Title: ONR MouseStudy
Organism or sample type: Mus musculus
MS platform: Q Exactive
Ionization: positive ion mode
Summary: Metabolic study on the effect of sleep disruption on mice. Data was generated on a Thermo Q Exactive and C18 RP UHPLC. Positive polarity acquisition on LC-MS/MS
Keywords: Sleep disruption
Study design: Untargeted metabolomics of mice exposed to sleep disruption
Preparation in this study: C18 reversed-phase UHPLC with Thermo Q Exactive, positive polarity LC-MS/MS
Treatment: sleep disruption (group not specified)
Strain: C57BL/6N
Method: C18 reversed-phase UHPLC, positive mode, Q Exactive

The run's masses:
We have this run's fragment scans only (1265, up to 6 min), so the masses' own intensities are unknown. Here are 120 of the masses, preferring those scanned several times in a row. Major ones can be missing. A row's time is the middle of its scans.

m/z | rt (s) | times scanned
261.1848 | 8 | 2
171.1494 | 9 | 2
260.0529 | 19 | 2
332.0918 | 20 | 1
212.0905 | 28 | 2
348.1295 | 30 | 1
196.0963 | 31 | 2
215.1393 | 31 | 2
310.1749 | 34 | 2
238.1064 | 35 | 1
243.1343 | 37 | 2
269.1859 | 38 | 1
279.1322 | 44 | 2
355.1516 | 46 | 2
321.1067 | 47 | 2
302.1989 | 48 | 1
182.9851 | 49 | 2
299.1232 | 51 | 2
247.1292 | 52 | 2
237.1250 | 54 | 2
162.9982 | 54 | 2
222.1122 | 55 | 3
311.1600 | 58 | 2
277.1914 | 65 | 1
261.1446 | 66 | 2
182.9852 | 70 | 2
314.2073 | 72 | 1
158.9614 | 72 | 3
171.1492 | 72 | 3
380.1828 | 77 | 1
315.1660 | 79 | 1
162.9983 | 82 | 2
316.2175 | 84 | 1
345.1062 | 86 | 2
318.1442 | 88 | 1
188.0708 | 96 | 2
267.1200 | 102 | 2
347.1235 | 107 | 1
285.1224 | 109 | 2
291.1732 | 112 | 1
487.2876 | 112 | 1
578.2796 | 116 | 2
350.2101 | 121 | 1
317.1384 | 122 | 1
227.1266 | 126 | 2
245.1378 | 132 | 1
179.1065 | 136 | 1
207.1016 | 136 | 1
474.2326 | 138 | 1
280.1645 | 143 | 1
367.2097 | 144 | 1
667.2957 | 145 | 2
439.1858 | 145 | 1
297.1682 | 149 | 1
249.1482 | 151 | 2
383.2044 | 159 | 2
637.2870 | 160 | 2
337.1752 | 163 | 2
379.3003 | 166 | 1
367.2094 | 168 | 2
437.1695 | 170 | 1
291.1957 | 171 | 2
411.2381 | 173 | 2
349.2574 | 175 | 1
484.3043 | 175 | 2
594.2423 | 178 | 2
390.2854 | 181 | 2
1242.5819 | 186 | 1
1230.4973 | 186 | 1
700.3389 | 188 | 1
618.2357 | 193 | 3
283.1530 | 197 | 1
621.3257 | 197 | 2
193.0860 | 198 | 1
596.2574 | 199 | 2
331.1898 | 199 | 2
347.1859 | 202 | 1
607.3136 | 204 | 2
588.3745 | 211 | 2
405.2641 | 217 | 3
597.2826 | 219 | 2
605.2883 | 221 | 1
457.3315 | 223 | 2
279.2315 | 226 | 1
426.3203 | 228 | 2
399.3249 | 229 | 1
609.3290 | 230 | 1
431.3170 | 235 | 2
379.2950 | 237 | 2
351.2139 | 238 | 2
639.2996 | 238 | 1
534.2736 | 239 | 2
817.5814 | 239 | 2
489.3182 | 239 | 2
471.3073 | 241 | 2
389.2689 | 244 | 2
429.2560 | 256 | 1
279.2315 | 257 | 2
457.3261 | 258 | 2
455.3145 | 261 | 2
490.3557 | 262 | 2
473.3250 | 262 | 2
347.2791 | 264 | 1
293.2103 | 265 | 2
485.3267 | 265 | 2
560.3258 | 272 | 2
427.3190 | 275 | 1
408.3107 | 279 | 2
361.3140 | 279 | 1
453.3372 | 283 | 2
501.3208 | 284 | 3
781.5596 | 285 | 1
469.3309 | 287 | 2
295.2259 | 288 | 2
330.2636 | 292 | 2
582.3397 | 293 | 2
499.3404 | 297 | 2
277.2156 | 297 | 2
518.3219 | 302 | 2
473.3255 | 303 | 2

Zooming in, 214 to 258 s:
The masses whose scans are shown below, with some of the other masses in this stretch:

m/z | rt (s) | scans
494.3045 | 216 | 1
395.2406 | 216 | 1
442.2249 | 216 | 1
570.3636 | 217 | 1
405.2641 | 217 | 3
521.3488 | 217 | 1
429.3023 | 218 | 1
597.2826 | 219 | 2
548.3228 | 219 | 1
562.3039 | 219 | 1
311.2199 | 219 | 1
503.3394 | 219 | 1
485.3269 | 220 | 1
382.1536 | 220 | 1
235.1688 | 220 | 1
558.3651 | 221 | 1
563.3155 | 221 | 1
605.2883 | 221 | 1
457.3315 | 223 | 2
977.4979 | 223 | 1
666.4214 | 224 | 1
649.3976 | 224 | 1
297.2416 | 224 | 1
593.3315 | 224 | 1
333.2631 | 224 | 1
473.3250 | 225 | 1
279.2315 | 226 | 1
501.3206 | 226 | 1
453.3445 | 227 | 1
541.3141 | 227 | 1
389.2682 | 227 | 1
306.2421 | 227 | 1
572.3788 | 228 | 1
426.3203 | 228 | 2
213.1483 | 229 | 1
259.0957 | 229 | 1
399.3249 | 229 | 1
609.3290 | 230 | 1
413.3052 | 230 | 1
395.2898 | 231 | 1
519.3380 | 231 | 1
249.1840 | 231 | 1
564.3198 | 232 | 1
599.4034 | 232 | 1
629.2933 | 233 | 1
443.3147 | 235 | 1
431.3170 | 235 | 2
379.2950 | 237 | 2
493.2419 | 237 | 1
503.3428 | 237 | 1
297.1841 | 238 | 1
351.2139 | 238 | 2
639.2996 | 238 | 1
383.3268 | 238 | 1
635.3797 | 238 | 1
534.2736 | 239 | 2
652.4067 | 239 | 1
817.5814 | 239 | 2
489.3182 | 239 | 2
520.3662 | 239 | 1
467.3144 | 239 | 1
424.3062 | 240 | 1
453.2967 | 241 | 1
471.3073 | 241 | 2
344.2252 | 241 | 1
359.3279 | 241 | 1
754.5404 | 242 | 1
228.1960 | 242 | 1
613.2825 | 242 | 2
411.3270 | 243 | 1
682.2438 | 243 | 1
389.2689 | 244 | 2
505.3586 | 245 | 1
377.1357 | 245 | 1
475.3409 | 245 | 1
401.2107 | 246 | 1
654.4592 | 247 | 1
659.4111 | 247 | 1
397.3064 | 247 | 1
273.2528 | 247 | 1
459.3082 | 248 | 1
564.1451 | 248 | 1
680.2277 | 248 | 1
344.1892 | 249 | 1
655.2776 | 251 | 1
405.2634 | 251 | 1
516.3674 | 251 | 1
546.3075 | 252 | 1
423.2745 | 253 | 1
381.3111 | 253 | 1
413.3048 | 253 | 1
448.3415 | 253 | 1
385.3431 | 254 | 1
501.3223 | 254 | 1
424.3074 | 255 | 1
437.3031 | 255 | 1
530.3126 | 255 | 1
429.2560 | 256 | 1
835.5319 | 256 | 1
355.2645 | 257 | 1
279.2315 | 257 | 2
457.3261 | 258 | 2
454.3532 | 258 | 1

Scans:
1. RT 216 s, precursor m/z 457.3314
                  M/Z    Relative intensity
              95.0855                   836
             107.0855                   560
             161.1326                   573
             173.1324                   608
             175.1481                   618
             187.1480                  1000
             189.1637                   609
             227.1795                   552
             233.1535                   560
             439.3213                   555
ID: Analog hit: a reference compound | C=C(C)C1CCC2(C(=O)O)CCC3(C)C(CCC4C5(C)CCC(=O)C(C)(C)C5C(O)CC43C)C12 | [M+H]+ | delta -14.0157 | -CH2. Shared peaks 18, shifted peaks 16. That gives C29H44O4 ([M+H]+). The link is tentative.
Annotated peaks:
95.0855: C7H11+
107.0855: C8H11+
161.1326: C12H17+
173.1324: C13H17+
175.1481: C13H19+
187.1480: C14H19+
189.1637: C14H21+
439.3213: C29H43O3+

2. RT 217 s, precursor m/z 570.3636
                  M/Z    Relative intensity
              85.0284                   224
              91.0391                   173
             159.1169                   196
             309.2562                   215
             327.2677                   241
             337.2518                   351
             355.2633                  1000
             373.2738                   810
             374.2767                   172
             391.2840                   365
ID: Likely formula C30H48O9 ([M+NH4]+, ion C30H52NO9+). (p = 0.94).
Annotated peaks:
85.0284: C4H5O2+
91.0391: C3H7O3+
159.1169: C12H15+
309.2562: C23H33+
327.2677: C23H35O+
373.2738: C24H37O3+
391.2840: C24H39O4+

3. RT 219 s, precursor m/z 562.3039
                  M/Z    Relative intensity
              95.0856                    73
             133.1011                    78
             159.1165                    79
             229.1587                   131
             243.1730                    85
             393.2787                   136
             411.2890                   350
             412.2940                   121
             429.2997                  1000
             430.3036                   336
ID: Likely formula C27H44O9S ([M+NH4]+, ion C27H48NO9S+). (p = 0.95). Class: Steroids and steroid derivatives.
Annotated peaks:
95.0856: C7H11+
133.1011: C10H13+
159.1165: C12H15+
229.1587: C16H21O+
243.1730: C17H23O+
429.2997: C24H45O4S+

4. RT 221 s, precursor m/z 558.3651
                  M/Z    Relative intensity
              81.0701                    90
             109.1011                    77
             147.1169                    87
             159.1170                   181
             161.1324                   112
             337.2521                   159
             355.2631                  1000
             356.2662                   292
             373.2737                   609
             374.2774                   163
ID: Likely formula C29H48O9 ([M+NH4]+, ion C29H52NO9+). Some main peaks are unassigned, so the spectrum may be mixed.

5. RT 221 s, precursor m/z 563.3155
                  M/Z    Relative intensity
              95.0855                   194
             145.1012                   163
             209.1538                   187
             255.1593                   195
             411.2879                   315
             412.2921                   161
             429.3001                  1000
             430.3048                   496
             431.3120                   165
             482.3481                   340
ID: Small ions: 145.1012 C11H13+, 95.0855 C7H11+.

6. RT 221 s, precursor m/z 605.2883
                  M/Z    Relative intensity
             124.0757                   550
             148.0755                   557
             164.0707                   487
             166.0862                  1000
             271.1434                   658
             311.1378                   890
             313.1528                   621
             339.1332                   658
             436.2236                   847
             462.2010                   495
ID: Unknown.

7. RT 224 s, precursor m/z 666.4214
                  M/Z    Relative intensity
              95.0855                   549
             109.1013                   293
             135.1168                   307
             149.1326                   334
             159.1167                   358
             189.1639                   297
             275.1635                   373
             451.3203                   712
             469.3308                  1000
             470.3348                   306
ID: Ion formula probably C36H60NO10+. (p = 0.80).
Annotated peaks:
95.0855: C7H11+
109.1013: C8H13+
135.1168: C10H15+
149.1326: C11H17+
159.1167: C12H15+
189.1639: C14H21+
275.1635: C17H23O3+
469.3308: C30H45O4+

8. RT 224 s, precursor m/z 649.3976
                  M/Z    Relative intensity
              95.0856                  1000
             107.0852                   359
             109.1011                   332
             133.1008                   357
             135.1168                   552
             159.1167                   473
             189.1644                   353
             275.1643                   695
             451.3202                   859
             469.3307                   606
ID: Small ions: 159.1167 C12H15+, 135.1168 C10H15+, 133.1008 C10H13+, 109.1011 C8H13+, 107.0852 C8H11+, 95.0856 C7H11+.

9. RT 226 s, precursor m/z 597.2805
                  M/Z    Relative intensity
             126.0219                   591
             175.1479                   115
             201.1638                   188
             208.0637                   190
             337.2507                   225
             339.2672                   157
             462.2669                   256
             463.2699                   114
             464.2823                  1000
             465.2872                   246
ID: No confident match or formula.

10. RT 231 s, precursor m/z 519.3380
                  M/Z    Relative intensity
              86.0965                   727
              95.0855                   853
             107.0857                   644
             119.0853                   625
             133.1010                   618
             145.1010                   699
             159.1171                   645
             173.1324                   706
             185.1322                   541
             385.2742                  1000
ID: Small ions: 173.1324 C13H17+, 159.1171 C12H15+, 145.1010 C11H13+, 133.1010 C10H13+, 119.0853 C9H11+, 107.0857 C8H11+, 95.0855 C7H11+, 86.0965 C5H12N+.

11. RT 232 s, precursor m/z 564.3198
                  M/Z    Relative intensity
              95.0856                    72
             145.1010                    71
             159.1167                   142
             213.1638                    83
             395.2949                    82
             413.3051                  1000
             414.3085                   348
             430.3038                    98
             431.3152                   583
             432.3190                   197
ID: Likely formula C27H46O9S ([M+NH4]+, ion C27H50NO9S+). (p = 0.98). Class: Steroids and steroid derivatives.
Annotated peaks:
95.0856: C7H11+
145.1010: C11H13+
159.1167: C12H15+
213.1638: C16H21+
395.2949: C24H43O2S+
413.3051: C24H45O3S+

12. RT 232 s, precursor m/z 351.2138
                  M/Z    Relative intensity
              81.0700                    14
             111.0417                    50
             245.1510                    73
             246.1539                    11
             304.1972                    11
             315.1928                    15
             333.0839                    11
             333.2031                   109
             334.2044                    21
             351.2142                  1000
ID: Likely formula C18H32O5 ([M+Na]+, ion C18H32NaO5+). (p = 0.84).
Annotated peaks:
81.0700: C6H9+
111.0417: C4H8NaO2+
245.1510: C14H22NaO2+
333.2031: C18H30NaO4+
351.2142: precursor

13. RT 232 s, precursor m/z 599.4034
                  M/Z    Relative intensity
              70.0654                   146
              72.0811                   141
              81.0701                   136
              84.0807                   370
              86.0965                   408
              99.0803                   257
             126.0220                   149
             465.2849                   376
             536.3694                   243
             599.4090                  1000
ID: Small ions: 86.0965 C5H12N+, 84.0807 C5H10N+, 81.0701 C6H9+, 72.0811 C4H10N+, 70.0654 C4H8N+.

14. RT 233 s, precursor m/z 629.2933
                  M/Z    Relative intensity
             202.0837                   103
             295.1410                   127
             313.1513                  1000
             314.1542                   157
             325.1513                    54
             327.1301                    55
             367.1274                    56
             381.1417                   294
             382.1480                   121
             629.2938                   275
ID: Likely formula C33H42N4O7 ([M+Na]+, ion C33H42N4NaO7+). (p = 0.83)

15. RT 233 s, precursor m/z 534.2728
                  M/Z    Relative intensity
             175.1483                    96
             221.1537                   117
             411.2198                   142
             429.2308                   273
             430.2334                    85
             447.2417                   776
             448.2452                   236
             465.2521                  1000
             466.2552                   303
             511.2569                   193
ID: Formula candidates: C25H44NO9S+ 0.41.

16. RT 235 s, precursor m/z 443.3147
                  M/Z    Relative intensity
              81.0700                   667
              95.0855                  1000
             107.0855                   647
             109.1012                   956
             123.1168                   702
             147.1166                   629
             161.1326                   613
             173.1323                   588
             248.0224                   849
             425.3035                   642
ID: The ion is C28H43O4+. A better scan would help confirm this. (p = 0.96).
Annotated peaks:
81.0700: C6H9+
95.0855: C7H11+
107.0855: C8H11+
109.1012: C8H13+
123.1168: C9H15+
147.1166: C11H15+
161.1326: C12H17+
173.1323: C13H17+
425.3035: C28H41O3+

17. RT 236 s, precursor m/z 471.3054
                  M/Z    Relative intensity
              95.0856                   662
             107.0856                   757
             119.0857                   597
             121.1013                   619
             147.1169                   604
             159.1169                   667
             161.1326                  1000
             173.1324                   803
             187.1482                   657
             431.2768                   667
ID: Formula candidates: C24H43N2O7+ 0.72. If right, neutral C24H42N2O7, [M+H]+. Assuming C24H43N2O7+: assigned ions: 431.2768 C21H39N2O7+, 187.1482 C14H19+, 173.1324 C13H17+, 161.1326 C12H17+, 159.1169 C12H15+, 147.1169 C11H15+, 119.0857 C9H11+, 107.0856 C8H11+, 95.0856 C7H11+.

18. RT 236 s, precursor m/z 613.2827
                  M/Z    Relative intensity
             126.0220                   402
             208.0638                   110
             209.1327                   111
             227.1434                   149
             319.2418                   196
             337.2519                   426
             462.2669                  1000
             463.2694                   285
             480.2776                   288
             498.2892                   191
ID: Tentatively 3-Sulfocholyltaurine, CC(CCC(=O)NCCS(=O)(=O)O)C1CCC2C3C(O)CC4CC(OS(=O)(=O)O)CCC4(C)C3CC(O)C12C or a related isomer (C26H45NO10S2, [M+NH4]+). (p = 0.52). Class: Steroids and steroid derivatives.
Annotated peaks:
126.0220: C2H8NO3S+
208.0638: C7H14NO4S+
227.1434: C16H19O+
498.2892: C23H48NO6S2+
Chance of each structure for C26H45NO10S2 [M+NH4]+:
3-Sulfocholyltaurine, CC(CCC(=O)NCCS(=O)(=O)O)C1CCC2C3C(O)CC4CC(OS(=O)(=O)O)CCC4(C)C3CC(O)C12C, p=28%
CC(CCC(=O)NCCS(=O)(=O)O)C1CCC2C3C(OS(=O)(=O)O)CC4CC(O)CCC4(C)C3CC(O)C12C, p=14%
CC(CCC(=O)NCCS(=O)(=O)O)C1CCC2C3C(O)CC4CC(O)CCC4(C)C3CC(OS(=O)(=O)O)C12C (in silico), p=3%
other, p=55%

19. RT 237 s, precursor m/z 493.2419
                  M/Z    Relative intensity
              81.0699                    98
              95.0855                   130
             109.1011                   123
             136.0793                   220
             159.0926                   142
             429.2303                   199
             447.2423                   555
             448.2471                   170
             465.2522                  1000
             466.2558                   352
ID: Ion formula probably C26H37O9+. A better scan would help confirm this.

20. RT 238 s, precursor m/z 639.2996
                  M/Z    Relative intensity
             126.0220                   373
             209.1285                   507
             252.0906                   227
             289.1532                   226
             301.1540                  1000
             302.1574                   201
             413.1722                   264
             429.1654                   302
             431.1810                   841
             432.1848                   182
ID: No annotation.

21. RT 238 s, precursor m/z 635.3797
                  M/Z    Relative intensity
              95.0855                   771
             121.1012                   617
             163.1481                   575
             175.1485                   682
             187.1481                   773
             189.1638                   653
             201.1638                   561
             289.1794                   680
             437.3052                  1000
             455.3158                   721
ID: The ion is C35H55O10+. Another ion of the same compound would help confirm this. (p = 0.92).
Annotated peaks:
95.0855: C7H11+
163.1481: C12H19+
175.1485: C13H19+
187.1481: C14H19+
189.1638: C14H21+
201.1638: C15H21+
289.1794: C18H25O3+
437.3052: C29H41O3+
455.3158: C29H43O4+

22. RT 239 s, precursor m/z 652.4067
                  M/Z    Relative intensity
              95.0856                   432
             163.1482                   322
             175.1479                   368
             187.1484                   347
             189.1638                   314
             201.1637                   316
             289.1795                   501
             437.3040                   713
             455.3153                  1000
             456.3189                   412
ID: The ion is C35H58NO10+. (p = 0.94).
Annotated peaks:
95.0856: C7H11+
163.1482: C12H19+
175.1479: C13H19+
187.1484: C14H19+
189.1638: C14H21+
201.1637: C15H21+
289.1795: C18H25O3+
455.3153: C29H43O4+

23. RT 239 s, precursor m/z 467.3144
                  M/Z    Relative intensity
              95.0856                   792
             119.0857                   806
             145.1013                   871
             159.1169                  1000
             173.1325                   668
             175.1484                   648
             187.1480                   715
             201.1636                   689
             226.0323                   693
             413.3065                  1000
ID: Small ions: 173.1325 C13H17+, 159.1169 C12H15+, 145.1013 C11H13+, 119.0857 C9H11+, 95.0856 C7H11+.

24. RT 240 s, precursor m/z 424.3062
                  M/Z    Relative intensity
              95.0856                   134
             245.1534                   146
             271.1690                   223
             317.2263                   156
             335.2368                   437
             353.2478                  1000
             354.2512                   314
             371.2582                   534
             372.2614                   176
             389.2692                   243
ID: Likely 7-Ketodeoxycholic acid, CC(CCC(=O)O)C1CCC2C3C(=O)CC4CC(O)CCC4(C)C3CC(O)C12C or a close isomer (C24H38O5, [M+NH4]+). (p = 0.82). Class: Steroids and steroid derivatives. A better scan would help confirm this.
Annotated peaks:
95.0856: C7H11+
335.2368: C24H31O+
353.2478: C24H33O2+
371.2582: C24H35O3+
389.2692: C24H37O4+
Chance of each structure for C24H38O5 [M+NH4]+:
7-Ketodeoxycholic acid, CC(CCC(=O)O)C1CCC2C3C(=O)CC4CC(O)CCC4(C)C3CC(O)C12C, p=46%
CC(CCC(=O)O)C1CCC2C3C(=O)CC4CC(O)CCC4(C)C3C(O)CC12C, p=7%
CC(CCC(=O)O)C1CCC2C3CCC4CC(O)CC(=O)C4(C)C3CC(O)C12C, p=3%
other, p=44%

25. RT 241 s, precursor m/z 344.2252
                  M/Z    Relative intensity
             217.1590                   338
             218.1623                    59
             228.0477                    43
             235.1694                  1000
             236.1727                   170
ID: Formula candidates: C18H34NO3S+ 0.47.

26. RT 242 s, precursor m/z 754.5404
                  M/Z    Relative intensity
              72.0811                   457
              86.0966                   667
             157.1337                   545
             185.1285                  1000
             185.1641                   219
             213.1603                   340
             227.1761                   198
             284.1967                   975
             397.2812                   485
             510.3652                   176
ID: Likely formula C38H71N7O8 ([M+H]+, ion C38H72N7O8+). (p = 0.97).
Annotated peaks:
72.0811: C4H10N+
86.0966: C5H12N+
157.1337: C8H17N2O+
185.1285: C9H17N2O2+
185.1641: C10H21N2O+
213.1603: C11H21N2O2+
227.1761: C12H23N2O2+
284.1967: C14H26N3O3+
510.3652: C26H48N5O5+

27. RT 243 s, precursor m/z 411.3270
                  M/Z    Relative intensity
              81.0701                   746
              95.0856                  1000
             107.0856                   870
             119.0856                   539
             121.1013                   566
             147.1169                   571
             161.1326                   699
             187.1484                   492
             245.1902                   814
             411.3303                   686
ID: Small ions: 161.1326 C12H17+, 147.1169 C11H15+, 119.0856 C9H11+, 107.0856 C8H11+, 95.0856 C7H11+, 81.0701 C6H9+.

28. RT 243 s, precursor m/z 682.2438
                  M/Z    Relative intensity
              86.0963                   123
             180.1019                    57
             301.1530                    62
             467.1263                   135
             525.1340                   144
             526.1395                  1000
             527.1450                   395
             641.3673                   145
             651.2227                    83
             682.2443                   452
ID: Small ions: 86.0963 C5H12N+. Formula candidates: C42H36NO8+ 0.19.

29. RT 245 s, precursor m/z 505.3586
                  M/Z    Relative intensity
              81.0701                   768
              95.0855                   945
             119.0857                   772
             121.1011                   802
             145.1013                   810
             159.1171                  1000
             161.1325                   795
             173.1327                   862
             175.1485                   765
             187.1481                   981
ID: Small ions: 173.1327 C13H17+, 161.1325 C12H17+, 159.1171 C12H15+, 145.1013 C11H13+, 119.0857 C9H11+, 95.0855 C7H11+, 81.0701 C6H9+.

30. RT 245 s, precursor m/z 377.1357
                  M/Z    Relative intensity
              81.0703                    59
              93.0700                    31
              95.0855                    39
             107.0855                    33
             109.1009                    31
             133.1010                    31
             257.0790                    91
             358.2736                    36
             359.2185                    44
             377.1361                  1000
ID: Small ions: 133.1010 C10H13+, 109.1009 C8H13+, 107.0855 C8H11+, 95.0855 C7H11+, 93.0700 C7H9+, 81.0703 C6H9+.

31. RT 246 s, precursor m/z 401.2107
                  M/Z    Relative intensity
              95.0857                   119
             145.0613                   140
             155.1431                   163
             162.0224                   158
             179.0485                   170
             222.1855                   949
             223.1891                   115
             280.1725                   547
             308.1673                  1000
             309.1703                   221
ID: Likely formula C19H32N2O5S ([M+H]+, ion C19H33N2O5S+). (p = 0.79).
Annotated peaks:
95.0857: C7H11+
145.0613: C5H9N2O3+
155.1431: C10H19O+
162.0224: C5H8NO3S+
222.1855: C14H24NO+
280.1725: C16H26NOS+
308.1673: C17H26NO2S+

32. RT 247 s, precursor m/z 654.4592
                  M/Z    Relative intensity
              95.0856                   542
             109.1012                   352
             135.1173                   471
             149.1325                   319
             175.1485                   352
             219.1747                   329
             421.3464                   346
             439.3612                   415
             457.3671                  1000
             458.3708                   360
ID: The ion is C36H64NO9+. (p = 0.98).
Annotated peaks:
95.0856: C7H11+
109.1012: C8H13+
135.1173: C10H15+
149.1325: C11H17+
175.1485: C13H19+
219.1747: C15H23O+
457.3671: C30H49O3+

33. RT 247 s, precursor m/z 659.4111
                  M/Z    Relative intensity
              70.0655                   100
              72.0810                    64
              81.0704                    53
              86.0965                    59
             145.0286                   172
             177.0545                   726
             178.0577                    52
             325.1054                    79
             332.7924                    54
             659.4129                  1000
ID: Small ions: 86.0965 C5H12N+, 81.0704 C6H9+, 72.0810 C4H10N+, 70.0655 C4H8N+.

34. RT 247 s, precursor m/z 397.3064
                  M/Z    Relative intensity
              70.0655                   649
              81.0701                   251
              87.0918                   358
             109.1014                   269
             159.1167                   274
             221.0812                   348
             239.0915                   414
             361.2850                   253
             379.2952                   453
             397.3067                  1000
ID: Ion formula probably C22H41N2O4+. (p = 0.73).
Annotated peaks:
70.0655: C4H8N+
81.0701: C6H9+
87.0918: C4H11N2+
109.1014: C8H13+
159.1167: C12H15+
361.2850: C22H37N2O2+
379.2952: C22H39N2O3+
397.3067: precursor

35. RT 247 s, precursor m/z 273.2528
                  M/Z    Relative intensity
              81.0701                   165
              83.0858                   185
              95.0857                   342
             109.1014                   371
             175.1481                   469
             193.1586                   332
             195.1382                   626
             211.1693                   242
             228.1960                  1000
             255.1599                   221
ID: Losses from the precursor: C2H7N to 228.1960. Small ions: 83.0858 C6H11+.

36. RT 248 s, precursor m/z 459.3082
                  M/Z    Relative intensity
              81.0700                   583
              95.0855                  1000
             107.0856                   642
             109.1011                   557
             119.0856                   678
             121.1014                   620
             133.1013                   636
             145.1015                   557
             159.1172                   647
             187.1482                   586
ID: The ion is C28H43O5+. A better scan would help confirm this. (p = 0.96).
Annotated peaks:
81.0700: C6H9+
95.0855: C7H11+
107.0856: C8H11+
109.1011: C8H13+
119.0856: C9H11+
133.1013: C10H13+
145.1015: C11H13+
159.1172: C12H15+
187.1482: C14H19+

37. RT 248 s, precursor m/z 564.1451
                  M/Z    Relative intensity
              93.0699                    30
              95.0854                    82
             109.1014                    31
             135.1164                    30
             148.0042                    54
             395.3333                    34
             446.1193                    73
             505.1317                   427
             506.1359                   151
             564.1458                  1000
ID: Small ions: 135.1164 C10H15+, 109.1014 C8H13+, 95.0854 C7H11+, 93.0699 C7H9+.

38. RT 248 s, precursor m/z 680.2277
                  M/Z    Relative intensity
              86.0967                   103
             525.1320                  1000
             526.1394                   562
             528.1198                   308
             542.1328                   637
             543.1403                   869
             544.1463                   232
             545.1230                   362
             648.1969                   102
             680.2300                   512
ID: Small ions: 86.0967 C5H12N+. Formula candidates: C42H34NO8+ 0.12.

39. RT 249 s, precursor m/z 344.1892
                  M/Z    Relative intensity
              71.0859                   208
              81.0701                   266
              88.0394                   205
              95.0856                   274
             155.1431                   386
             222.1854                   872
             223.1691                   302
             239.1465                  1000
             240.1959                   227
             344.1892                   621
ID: Likely formula C17H29NO4S ([M+H]+, ion C17H30NO4S+). (p = 0.78).
Annotated peaks:
71.0859: C5H11+
81.0701: C6H9+
88.0394: C3H6NO2+
95.0856: C7H11+
155.1431: C10H19O+
222.1854: C14H24NO+
223.1691: C14H23O2+
239.1465: C14H23OS+
240.1959: C14H26NO2+
344.1892: precursor

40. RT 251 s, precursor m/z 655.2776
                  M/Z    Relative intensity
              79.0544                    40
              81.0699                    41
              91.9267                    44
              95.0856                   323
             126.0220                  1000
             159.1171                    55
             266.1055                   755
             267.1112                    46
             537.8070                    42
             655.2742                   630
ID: Small ions: 159.1171 C12H15+, 95.0856 C7H11+.

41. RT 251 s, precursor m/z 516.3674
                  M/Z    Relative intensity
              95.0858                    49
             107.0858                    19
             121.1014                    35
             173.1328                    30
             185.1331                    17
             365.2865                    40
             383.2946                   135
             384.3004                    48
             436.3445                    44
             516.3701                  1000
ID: Ion formula probably C31H50NO5+. (p = 0.55).
Annotated peaks:
95.0858: C7H11+
107.0858: C8H11+
173.1328: C13H17+
185.1331: C14H17+
365.2865: C26H37O+
383.2946: C26H39O2+
436.3445: C26H46NO4+
516.3701: precursor

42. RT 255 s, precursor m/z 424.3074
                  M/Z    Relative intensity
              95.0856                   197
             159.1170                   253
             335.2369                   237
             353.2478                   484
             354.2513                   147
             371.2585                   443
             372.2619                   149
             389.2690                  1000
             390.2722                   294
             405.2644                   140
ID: Likely CC(CCC(=O)O)C1CCC2C3C(=O)C(O)C4CC(O)CCC4(C)C3CCC12C or a close isomer (C24H38O5, [M+NH4]+). (p = 0.73).
Annotated peaks:
95.0856: C7H11+
159.1170: C12H15+
335.2369: C24H31O+
353.2478: C24H33O2+
371.2585: C24H35O3+
389.2690: C24H37O4+
Chance of each structure for C24H38O5 [M+NH4]+:
CC(CCC(=O)O)C1CCC2C3C(=O)C(O)C4CC(O)CCC4(C)C3CCC12C, p=14%
other, p=86%

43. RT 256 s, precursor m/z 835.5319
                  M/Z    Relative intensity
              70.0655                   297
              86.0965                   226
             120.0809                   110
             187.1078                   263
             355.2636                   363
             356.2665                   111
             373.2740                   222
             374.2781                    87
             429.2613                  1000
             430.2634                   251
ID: Elutes with scan 42, and the two masses fit one molecule, C24H38O5, as [M+NH4]+ there and [2M+Na]+ here. From this scan alone: Small ions: 120.0809 C8H10N+, 86.0965 C5H12N+, 70.0655 C4H8N+.

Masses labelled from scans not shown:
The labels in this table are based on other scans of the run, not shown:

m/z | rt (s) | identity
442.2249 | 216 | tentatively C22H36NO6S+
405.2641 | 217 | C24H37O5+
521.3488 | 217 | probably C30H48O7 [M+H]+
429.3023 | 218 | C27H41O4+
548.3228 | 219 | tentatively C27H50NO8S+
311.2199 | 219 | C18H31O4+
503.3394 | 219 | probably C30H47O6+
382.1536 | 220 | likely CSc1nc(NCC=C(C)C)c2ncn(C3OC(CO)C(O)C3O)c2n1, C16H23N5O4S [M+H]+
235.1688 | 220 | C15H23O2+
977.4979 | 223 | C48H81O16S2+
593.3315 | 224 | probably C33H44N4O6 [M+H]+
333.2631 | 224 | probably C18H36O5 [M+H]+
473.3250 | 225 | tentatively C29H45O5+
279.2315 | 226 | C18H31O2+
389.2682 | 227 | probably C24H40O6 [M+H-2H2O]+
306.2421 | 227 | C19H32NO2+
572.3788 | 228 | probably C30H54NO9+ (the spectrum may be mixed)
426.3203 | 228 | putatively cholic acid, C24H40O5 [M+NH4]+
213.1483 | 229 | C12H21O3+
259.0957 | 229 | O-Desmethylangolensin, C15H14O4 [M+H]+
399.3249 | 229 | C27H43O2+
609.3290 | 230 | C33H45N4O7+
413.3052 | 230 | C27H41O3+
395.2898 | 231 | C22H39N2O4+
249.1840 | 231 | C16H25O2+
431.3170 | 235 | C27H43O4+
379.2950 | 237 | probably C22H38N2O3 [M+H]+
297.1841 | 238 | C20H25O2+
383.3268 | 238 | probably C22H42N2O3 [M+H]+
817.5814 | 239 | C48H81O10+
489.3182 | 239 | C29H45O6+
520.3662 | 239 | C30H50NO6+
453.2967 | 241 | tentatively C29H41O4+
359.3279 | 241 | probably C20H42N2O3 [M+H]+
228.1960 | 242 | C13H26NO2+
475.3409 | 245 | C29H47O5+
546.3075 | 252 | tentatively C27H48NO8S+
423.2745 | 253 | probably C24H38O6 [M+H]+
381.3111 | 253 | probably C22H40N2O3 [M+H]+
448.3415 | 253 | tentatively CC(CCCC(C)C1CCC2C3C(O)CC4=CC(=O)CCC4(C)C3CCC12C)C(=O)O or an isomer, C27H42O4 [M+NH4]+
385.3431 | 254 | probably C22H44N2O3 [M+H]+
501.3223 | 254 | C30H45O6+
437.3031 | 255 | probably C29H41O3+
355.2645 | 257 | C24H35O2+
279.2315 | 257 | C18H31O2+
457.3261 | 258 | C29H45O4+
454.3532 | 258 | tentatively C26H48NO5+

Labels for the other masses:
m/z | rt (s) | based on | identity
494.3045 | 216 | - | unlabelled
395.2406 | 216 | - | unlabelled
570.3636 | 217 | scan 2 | probably C30H48O9 [M+NH4]+
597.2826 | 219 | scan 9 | unlabelled
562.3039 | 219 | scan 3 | probably C27H44O9S [M+NH4]+
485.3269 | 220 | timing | probably [M+H-2H2O]+ of the molecule that gives 521.3488 (C30H48O7)
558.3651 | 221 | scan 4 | probably C29H48O9 [M+NH4]+ (the spectrum may be mixed)
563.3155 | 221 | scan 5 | unlabelled
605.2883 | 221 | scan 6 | unlabelled
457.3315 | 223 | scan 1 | probably C29H44O4 [M+H]+
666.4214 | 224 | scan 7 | tentatively C36H60NO10+
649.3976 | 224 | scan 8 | unlabelled
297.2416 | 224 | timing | probably [M+H-2H2O]+ of the molecule that gives 333.2631 (C18H36O5)
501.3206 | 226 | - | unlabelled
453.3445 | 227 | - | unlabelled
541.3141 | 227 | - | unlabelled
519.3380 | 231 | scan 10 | unlabelled
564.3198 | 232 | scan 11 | probably C27H46O9S [M+NH4]+
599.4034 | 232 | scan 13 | unlabelled
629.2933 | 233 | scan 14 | probably C33H42N4O7 [M+Na]+
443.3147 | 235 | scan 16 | probably C28H43O4+
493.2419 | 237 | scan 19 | tentatively C26H37O9+
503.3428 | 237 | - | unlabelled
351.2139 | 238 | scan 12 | probably C18H32O5 [M+Na]+
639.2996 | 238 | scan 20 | unlabelled
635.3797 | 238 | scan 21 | probably C35H55O10+
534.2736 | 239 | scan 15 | unlabelled
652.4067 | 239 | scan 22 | C35H58NO10+
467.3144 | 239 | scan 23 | unlabelled
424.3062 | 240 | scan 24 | likely 7-Ketodeoxycholic acid or an isomer, C24H38O5 [M+NH4]+
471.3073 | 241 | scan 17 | unlabelled
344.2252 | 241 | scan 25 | unlabelled
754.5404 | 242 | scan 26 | probably C38H71N7O8 [M+H]+
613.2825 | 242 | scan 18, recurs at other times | tentatively 3-Sulfocholyltaurine or an isomer, C26H45NO10S2 [M+NH4]+ (perhaps background, or a peak's tail)
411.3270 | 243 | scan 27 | unlabelled
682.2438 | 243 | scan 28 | unlabelled
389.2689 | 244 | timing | probably [M+H-H2O]+ of the molecule that gives 424.3062 (likely 7-Ketodeoxycholic acid or an isomer)
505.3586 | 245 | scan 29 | unlabelled
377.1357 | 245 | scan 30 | unlabelled
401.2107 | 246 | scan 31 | probably C19H32N2O5S [M+H]+
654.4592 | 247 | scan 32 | C36H64NO9+
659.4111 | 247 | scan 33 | unlabelled
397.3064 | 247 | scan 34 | tentatively C22H41N2O4+
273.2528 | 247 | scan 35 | unlabelled
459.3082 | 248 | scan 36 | probably C28H43O5+
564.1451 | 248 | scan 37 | unlabelled
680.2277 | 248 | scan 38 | unlabelled
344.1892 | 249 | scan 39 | probably C17H29NO4S [M+H]+
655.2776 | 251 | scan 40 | unlabelled
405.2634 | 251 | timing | probably [M+H-H2O]+ of the molecule that gives 423.2745 (C24H38O6)
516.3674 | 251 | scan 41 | tentatively C31H50NO5+
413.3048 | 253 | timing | probably [M+H-H2O]+ of the molecule that gives 448.3415 (C27H42O4)
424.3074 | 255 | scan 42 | likely CC(CCC(=O)O)C1CCC2C3C(=O)C(O)C4CC(O)CCC4(C)C3CCC12C or an isomer, C24H38O5 [M+NH4]+
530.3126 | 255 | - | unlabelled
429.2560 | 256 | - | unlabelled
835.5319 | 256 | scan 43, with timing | probably [2M+Na]+ of the molecule that gives 424.3074 (C24H38O5)

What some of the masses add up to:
- At 217 s, 2 masses probably come from one molecule, C30H48O7: 521.3488 [M+H]+ and 485.3269 [M+H-2H2O]+.
- At 224 s, 2 masses probably come from one molecule, C18H36O5: 333.2631 [M+H]+ and 297.2416 [M+H-2H2O]+.
- At 240 s, 2 masses probably come from one molecule, likely 7-Ketodeoxycholic acid or an isomer (C24H38O5): 424.3062 [M+NH4]+ and 389.2689 [M+H-H2O]+.
- At 253 s, 2 masses probably come from one molecule, C24H38O6: 423.2745 [M+H]+ and 405.2634 [M+H-H2O]+.
- At 253 s, 2 masses probably come from one molecule, tentatively CC(CCCC(C)C1CCC2C3C(O)CC4=CC(=O)CCC4(C)C3CCC12C)C(=O)O or an isomer (C27H42O4): 448.3415 [M+NH4]+ and 413.3048 [M+H-H2O]+.
- At 255 s, 2 masses probably come from one molecule, likely CC(CCC(=O)O)C1CCC2C3C(=O)C(O)C4CC(O)CCC4(C)C3CCC12C or an isomer (C24H38O5): 424.3074 [M+NH4]+ and 835.5319 [2M+Na]+.